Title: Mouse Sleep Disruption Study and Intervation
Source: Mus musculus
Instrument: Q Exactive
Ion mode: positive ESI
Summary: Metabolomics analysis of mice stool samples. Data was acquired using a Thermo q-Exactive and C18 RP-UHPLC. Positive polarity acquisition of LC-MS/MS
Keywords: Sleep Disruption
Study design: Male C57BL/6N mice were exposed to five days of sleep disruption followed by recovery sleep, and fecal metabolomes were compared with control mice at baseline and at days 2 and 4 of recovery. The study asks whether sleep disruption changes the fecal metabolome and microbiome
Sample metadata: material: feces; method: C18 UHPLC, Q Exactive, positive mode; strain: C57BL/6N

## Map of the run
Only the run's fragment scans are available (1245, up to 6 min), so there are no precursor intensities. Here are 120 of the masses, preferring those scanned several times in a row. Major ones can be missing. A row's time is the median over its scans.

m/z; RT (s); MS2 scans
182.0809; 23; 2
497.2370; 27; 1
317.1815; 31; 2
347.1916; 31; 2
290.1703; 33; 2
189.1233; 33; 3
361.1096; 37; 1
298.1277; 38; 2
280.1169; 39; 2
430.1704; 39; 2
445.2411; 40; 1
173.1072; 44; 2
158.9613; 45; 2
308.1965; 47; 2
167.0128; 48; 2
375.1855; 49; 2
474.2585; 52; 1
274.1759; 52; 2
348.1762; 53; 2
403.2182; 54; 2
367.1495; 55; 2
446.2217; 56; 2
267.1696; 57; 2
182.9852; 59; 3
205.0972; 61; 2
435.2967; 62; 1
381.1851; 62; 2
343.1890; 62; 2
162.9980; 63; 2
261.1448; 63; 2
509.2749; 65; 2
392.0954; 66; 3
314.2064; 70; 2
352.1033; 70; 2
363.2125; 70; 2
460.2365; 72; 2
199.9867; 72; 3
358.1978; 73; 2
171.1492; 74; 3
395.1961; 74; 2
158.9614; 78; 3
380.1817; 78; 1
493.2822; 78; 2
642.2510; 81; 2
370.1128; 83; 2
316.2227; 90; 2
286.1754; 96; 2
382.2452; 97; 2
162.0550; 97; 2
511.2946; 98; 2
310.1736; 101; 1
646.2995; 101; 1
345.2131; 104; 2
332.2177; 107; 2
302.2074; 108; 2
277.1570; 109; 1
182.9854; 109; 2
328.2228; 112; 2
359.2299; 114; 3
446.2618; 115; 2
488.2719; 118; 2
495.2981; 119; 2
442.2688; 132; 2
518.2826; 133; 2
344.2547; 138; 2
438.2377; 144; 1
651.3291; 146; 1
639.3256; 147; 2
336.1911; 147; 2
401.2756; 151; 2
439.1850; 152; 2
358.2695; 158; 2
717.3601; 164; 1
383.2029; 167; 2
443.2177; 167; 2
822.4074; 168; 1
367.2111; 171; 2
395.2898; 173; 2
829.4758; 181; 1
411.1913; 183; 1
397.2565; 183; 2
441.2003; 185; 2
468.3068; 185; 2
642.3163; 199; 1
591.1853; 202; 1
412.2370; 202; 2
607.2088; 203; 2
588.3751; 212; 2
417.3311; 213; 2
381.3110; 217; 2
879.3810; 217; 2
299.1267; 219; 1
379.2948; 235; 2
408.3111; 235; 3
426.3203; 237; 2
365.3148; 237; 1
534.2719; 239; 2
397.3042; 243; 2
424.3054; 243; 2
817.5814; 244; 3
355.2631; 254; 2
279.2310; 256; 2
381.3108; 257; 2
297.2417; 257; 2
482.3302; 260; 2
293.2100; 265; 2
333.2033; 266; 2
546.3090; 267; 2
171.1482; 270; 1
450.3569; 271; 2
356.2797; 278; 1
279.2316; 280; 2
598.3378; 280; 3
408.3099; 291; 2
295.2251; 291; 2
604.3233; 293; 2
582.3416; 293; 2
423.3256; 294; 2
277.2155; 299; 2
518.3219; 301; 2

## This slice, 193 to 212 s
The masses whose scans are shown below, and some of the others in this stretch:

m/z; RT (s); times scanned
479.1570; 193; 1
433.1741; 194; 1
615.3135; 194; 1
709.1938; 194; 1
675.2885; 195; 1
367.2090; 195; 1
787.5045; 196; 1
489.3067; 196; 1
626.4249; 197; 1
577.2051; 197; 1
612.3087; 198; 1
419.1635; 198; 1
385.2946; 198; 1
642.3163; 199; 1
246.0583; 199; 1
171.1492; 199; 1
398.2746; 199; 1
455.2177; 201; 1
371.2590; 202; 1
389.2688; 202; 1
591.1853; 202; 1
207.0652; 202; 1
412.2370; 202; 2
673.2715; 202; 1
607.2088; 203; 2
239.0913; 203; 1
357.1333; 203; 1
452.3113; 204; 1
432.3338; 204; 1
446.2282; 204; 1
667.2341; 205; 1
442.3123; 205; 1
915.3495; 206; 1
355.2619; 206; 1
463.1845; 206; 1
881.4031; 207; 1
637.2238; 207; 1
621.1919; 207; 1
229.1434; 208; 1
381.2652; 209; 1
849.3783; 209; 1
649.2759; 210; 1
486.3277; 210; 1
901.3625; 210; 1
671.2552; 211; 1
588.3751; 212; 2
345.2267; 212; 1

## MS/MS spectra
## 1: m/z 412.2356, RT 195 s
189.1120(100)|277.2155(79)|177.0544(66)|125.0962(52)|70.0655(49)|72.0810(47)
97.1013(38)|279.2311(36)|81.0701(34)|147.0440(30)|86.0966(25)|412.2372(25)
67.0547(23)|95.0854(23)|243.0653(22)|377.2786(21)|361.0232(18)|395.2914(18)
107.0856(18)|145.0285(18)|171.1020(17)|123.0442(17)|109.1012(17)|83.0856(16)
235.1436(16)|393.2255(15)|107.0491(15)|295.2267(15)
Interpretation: By mass alone: 171.1020 C9H15O3+, 125.0962 C8H13O+, 109.1012 C8H13+, 107.0856 C8H11+, 97.1013 C7H13+, 95.0854 C7H11+, 86.0966 C5H12N+, 83.0856 C6H11+, 81.0701 C6H9+, 72.0810 C4H10N+, 70.0655 C4H8N+, 67.0547 C5H7+.

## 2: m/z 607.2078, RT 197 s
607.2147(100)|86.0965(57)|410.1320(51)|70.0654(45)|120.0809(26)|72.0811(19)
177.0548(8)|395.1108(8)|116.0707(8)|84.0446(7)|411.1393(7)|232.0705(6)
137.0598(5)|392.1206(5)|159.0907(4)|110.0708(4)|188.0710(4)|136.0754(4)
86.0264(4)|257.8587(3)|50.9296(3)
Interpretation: Tentative formulas, best first: C23H35N4O15+, score 0.13. By mass alone: 159.0907 C10H11N2+, 120.0809 C8H10N+, 116.0707 C5H10NO2+, 110.0708 C5H8N3+, 86.0965 C5H12N+, 84.0446 C4H6NO+, 72.0811 C4H10N+, 70.0654 C4H8N+.

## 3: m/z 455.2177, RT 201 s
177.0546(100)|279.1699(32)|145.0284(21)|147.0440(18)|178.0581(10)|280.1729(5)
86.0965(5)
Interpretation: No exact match. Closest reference: Diferuloyl putrescine, COc1cc(C=CC(=O)NCCCCNC(=O)C=Cc2ccc(O)c(OC)c2)ccc1O ([M+H]+ 441.2020), shifted by +14.0157 (+CH2). Ion C25H31N2O6+, neutral C25H30N2O6. Reads as one more CH2 (methylated form or homolog). The link is tentative.
Assigned peaks:
145.0284 C9H5O2+
177.0546 C10H9O3+
279.1699 C15H23N2O3+

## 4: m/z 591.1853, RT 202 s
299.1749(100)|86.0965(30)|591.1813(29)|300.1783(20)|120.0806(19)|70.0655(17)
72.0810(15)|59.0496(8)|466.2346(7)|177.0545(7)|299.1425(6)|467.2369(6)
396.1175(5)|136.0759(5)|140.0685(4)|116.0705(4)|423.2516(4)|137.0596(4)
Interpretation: By mass alone: 120.0806 C8H10N+, 86.0965 C5H12N+, 72.0810 C4H10N+, 70.0655 C4H8N+, 59.0496 C3H7O+.

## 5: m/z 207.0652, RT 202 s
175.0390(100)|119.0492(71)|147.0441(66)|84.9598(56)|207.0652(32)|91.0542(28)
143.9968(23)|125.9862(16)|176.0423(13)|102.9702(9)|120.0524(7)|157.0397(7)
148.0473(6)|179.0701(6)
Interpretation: The ion is C11H11O4+. (p = 1.00). Class: Cinnamic acids and derivatives. Possibly formed in the source.
Assigned peaks:
91.0542 C7H7+
119.0492 C8H7O+ (C3H4O3 lost)
147.0441 C9H7O2+ (C2H4O2 lost)
175.0390 C10H7O3+ (CH4O lost)
179.0701 C10H11O3+ (CO lost)
207.0652 precursor

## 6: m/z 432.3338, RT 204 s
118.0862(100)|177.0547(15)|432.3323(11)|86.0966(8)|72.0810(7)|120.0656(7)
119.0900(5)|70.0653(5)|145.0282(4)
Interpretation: Tentative formulas, best first: C23H46NO6+, score 0.27. By mass alone: 120.0656 C4H10NO3+, 118.0862 C5H12NO2+, 86.0966 C5H12N+, 72.0810 C4H10N+.

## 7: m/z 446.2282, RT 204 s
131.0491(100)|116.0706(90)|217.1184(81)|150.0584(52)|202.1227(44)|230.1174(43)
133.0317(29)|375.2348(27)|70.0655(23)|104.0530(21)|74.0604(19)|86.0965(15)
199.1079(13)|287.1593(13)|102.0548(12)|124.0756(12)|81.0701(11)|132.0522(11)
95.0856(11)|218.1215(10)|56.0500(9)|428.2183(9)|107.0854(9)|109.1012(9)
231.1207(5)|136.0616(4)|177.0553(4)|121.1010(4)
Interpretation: Ion C23H32N3O6+, likely [M+H]+ of C23H31N3O6; structure open. (p = 0.88).
Assigned peaks:
56.0500 C3H6N+
70.0655 C4H8N+
74.0604 C3H8NO+
81.0701 C6H9+
86.0965 C5H12N+
95.0856 C7H11+
102.0548 C4H8NO2+
107.0854 C8H11+
109.1012 C8H13+
116.0706 C5H10NO2+
121.1010 C9H13+
124.0756 C7H10NO+
131.0491 C9H7O+
177.0553 C10H9O3+
199.1079 C9H15N2O3+
202.1227 C13H16NO+
217.1184 C9H17N2O4+
230.1174 C14H16NO2+
287.1593 C13H23N2O5+
428.2183 C23H30N3O5+ (H2O lost)
Candidates for C23H31N3O6 [M+H]+, with the chance of each:
CC(C)C(NC(=O)C=Cc1ccccc1)C(=O)NC(C(=O)N1CCCC1C(=O)O)C(C)O (in silico), p=12%
none of these, p=88%

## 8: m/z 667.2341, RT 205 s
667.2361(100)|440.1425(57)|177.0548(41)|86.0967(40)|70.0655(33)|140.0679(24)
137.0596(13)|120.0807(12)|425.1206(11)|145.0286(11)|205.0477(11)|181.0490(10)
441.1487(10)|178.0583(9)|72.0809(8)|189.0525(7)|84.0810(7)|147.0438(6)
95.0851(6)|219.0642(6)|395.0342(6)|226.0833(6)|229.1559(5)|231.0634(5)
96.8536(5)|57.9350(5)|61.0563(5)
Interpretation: By mass alone: 120.0807 C8H10N+, 95.0851 C7H11+, 86.0967 C5H12N+, 84.0810 C5H10N+, 72.0809 C4H10N+, 70.0655 C4H8N+.

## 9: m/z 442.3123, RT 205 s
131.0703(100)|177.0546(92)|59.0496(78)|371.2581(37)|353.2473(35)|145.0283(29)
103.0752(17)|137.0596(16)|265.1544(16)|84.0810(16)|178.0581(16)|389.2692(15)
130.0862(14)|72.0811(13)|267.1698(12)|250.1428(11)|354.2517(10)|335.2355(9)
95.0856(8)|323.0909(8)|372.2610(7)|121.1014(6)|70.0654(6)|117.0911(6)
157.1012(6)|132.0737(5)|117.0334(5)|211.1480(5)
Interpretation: By mass alone: 157.1012 C12H13+, 121.1014 C9H13+, 95.0856 C7H11+, 84.0810 C5H10N+, 72.0811 C4H10N+, 70.0654 C4H8N+, 59.0496 C3H7O+.

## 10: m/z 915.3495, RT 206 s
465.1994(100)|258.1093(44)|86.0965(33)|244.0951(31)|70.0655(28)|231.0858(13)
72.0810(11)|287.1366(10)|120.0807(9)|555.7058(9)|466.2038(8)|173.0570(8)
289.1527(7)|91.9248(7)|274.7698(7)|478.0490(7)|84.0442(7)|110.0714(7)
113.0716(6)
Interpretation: By mass alone: 120.0807 C8H10N+, 113.0716 C5H9N2O+, 86.0965 C5H12N+, 84.0442 C4H6NO+, 72.0810 C4H10N+, 70.0655 C4H8N+.

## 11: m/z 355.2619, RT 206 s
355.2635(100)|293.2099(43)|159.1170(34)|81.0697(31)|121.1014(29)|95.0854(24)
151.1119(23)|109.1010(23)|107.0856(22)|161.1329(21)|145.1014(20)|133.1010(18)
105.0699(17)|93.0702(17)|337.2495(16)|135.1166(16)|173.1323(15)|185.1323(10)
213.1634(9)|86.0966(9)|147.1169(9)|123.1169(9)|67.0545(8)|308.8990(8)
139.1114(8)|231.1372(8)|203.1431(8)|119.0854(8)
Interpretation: By mass alone: 173.1323 C13H17+, 161.1329 C12H17+, 159.1170 C12H15+, 151.1119 C10H15O+, 147.1169 C11H15+, 145.1014 C11H13+, 135.1166 C10H15+, 133.1010 C10H13+, 123.1169 C9H15+, 121.1014 C9H13+, 119.0854 C9H11+, 109.1010 C8H13+, 107.0856 C8H11+, 105.0699 C8H9+, 95.0854 C7H11+, 93.0702 C7H9+, 86.0966 C5H12N+, 81.0697 C6H9+, 67.0545 C5H7+.

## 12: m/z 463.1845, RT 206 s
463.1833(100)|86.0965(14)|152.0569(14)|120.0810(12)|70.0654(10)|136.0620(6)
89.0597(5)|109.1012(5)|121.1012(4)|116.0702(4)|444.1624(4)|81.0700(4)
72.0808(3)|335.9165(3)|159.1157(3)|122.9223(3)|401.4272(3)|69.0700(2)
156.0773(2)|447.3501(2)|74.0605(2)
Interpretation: Tentatively Diferuloyl putrescine, COc1cc(C=CC(=O)NCCCCNC(=O)C=Cc2ccc(O)c(OC)c2)ccc1O (C24H28N2O6, [M+Na]+). Another ion of the same compound would help confirm this. (p = 0.56).
Assigned peaks:
69.0700 C5H9+
70.0654 C4H8N+
72.0808 C4H10N+
74.0605 C3H8NO+
81.0700 C6H9+
86.0965 C5H12N+
109.1012 C8H13+
116.0702 C5H10NO2+
120.0810 C8H10N+
121.1012 C9H13+
463.1833 precursor

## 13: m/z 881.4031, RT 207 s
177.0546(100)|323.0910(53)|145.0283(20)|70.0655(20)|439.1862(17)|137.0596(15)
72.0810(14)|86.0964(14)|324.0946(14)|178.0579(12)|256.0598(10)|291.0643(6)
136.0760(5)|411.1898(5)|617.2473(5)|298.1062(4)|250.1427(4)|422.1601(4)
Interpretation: By mass alone: 136.0760 C8H10NO+, 86.0964 C5H12N+, 72.0810 C4H10N+, 70.0655 C4H8N+.

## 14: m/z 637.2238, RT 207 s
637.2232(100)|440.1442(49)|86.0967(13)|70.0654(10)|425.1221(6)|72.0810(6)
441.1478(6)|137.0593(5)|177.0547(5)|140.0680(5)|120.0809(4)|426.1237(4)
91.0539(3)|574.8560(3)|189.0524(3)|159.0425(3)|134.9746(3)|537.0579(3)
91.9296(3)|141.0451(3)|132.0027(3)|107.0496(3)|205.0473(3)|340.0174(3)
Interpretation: By mass alone: 120.0809 C8H10N+, 107.0496 C7H7O+, 91.0539 C7H7+, 86.0967 C5H12N+, 72.0810 C4H10N+, 70.0654 C4H8N+.

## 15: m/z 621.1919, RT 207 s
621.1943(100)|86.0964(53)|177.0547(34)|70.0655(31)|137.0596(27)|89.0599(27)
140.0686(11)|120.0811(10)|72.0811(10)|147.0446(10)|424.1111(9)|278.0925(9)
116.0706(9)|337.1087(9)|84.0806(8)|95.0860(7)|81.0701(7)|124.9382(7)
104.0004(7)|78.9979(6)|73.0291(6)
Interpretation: Tentative formulas, best first: C28H33N2O14+, score 0.14. By mass alone: 120.0811 C8H10N+, 116.0706 C5H10NO2+, 95.0860 C7H11+, 89.0599 C4H9O2+, 86.0964 C5H12N+, 84.0806 C5H10N+, 81.0701 C6H9+, 73.0291 C3H5O2+, 72.0811 C4H10N+, 70.0655 C4H8N+.

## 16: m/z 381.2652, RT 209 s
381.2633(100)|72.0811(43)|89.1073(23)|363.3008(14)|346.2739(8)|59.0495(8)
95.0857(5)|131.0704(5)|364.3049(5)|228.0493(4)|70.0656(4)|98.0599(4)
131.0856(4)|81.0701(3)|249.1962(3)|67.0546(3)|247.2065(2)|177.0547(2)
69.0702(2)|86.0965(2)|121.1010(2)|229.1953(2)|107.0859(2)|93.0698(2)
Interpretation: Ion formula probably C22H37O5+. A better scan would help confirm this.

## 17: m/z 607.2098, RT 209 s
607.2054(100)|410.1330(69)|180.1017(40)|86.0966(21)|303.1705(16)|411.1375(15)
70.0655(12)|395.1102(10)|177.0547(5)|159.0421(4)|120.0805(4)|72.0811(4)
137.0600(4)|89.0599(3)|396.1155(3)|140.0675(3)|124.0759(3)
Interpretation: Tentative formulas, best first: C23H35N4O15+, score 0.08. By mass alone: 120.0805 C8H10N+, 89.0599 C4H9O2+, 86.0966 C5H12N+, 72.0811 C4H10N+, 70.0655 C4H8N+.

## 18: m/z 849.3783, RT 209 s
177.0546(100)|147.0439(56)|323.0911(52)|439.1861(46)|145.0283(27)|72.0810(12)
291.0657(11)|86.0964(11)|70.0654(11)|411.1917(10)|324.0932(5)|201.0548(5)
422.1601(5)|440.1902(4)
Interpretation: By mass alone: 86.0964 C5H12N+, 72.0810 C4H10N+, 70.0654 C4H8N+.

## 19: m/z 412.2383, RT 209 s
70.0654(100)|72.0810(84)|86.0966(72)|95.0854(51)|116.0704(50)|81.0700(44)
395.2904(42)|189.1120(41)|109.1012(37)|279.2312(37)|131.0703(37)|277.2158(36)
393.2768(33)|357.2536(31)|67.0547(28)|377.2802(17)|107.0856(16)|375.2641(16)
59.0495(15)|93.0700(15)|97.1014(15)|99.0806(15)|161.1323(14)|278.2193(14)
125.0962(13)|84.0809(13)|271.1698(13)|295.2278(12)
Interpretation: Ion formula probably C18H38NO7S+. A better scan would help confirm this. (p = 0.79).
Assigned peaks:
59.0495 C3H7O+
67.0547 C5H7+
81.0700 C6H9+
93.0700 C7H9+
95.0854 C7H11+
97.1014 C7H13+
99.0806 C6H11O+
107.0856 C8H11+
109.1012 C8H13+
125.0962 C8H13O+
131.0703 C6H11O3+
161.1323 C12H17+
189.1120 C9H17O4+

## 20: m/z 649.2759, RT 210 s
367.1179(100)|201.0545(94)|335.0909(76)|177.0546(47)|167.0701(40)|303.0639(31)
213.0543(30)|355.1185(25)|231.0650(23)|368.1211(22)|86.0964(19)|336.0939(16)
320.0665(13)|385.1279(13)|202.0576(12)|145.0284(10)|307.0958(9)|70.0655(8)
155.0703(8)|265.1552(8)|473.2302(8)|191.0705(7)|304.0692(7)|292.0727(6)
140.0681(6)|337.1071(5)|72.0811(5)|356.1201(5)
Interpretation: Ion C35H41N2O10+, likely [M+H]+ of C35H40N2O10; structure open. (p = 0.85).
Assigned peaks:
70.0655 C4H8N+
72.0811 C4H10N+
86.0964 C5H12N+
145.0284 C9H5O2+
155.0703 C8H11O3+
167.0701 C9H11O3+
177.0546 C10H9O3+
191.0705 C11H11O3+
201.0545 C12H9O3+
213.0543 C13H9O3+
231.0650 C13H11O4+
265.1552 C14H21N2O3+
303.0639 C19H11O4+
307.0958 C19H15O4+
320.0665 C19H12O5+•
335.0909 C20H15O5+
337.1071 C20H17O5+
355.1185 C20H19O6+
367.1179 C21H19O6+
385.1279 C21H21O7+
Candidates for C35H40N2O10 [M+H]+, with the chance of each:
COc1cc(C=CC(=O)NCCCCNC(=O)C=Cc2cc(OC)c3c(c2)C(CO)C(c2cc(OC)c(O)c(OC)c2)O3)ccc1O (in silico), p=10%
none of these, p=90%

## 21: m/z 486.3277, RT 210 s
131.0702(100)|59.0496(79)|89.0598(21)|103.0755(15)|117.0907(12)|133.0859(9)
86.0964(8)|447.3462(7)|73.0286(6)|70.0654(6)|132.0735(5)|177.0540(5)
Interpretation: Tentative formulas, best first: C22H48NO10+, score 0.35. By mass alone: 103.0755 C5H11O2+, 89.0598 C4H9O2+, 86.0964 C5H12N+, 73.0286 C3H5O2+, 70.0654 C4H8N+, 59.0496 C3H7O+.

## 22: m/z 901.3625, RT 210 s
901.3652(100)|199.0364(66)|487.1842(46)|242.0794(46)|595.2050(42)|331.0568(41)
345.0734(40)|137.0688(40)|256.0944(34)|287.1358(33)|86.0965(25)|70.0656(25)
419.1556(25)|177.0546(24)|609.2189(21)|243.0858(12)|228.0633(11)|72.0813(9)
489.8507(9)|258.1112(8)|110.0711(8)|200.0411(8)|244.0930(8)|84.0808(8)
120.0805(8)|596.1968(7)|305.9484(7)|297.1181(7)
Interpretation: By mass alone: 120.0805 C8H10N+, 86.0965 C5H12N+, 84.0808 C5H10N+, 72.0813 C4H10N+, 70.0656 C4H8N+.

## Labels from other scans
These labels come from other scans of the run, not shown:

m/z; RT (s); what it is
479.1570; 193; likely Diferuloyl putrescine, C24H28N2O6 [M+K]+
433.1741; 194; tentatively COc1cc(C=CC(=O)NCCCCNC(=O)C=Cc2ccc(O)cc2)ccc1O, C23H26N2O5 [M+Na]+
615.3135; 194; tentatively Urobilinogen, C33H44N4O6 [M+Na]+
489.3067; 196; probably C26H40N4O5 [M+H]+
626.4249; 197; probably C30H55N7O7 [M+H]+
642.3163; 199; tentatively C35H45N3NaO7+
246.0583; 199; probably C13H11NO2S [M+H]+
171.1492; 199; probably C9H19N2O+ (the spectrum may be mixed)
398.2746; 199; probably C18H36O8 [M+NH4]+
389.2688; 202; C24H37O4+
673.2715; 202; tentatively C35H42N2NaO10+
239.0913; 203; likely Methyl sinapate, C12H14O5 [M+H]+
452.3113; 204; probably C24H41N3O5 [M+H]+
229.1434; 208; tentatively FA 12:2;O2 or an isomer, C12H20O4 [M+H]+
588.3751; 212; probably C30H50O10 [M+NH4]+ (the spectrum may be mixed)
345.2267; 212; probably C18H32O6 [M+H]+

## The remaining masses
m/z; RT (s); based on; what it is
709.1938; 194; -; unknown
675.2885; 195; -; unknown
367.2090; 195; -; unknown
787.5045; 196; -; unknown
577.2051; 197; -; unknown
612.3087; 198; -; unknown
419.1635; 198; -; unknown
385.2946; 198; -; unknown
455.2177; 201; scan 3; probably C25H30N2O6 [M+H]+
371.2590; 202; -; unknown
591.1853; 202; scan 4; unknown
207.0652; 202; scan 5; C11H11O4+
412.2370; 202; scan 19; tentatively C18H38NO7S+
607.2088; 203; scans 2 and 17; unknown
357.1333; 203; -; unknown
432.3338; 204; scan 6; unknown
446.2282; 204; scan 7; probably C23H31N3O6 [M+H]+
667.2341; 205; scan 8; unknown
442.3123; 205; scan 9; unknown
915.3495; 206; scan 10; unknown
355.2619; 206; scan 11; unknown
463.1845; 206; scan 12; tentatively Diferuloyl putrescine, C24H28N2O6 [M+Na]+
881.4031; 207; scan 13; unknown
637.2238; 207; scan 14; unknown
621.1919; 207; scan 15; unknown
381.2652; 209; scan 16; tentatively C22H37O5+
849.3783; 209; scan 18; unknown
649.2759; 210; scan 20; probably C35H40N2O10 [M+H]+
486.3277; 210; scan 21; unknown
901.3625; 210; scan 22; unknown
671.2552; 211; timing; probably [M+Na]+ of the molecule that gives 649.2759 (C35H40N2O10)

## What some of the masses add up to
- At 210 s, 2 masses probably come from one molecule, C35H40N2O10: 649.2759 [M+H]+ and 671.2552 [M+Na]+.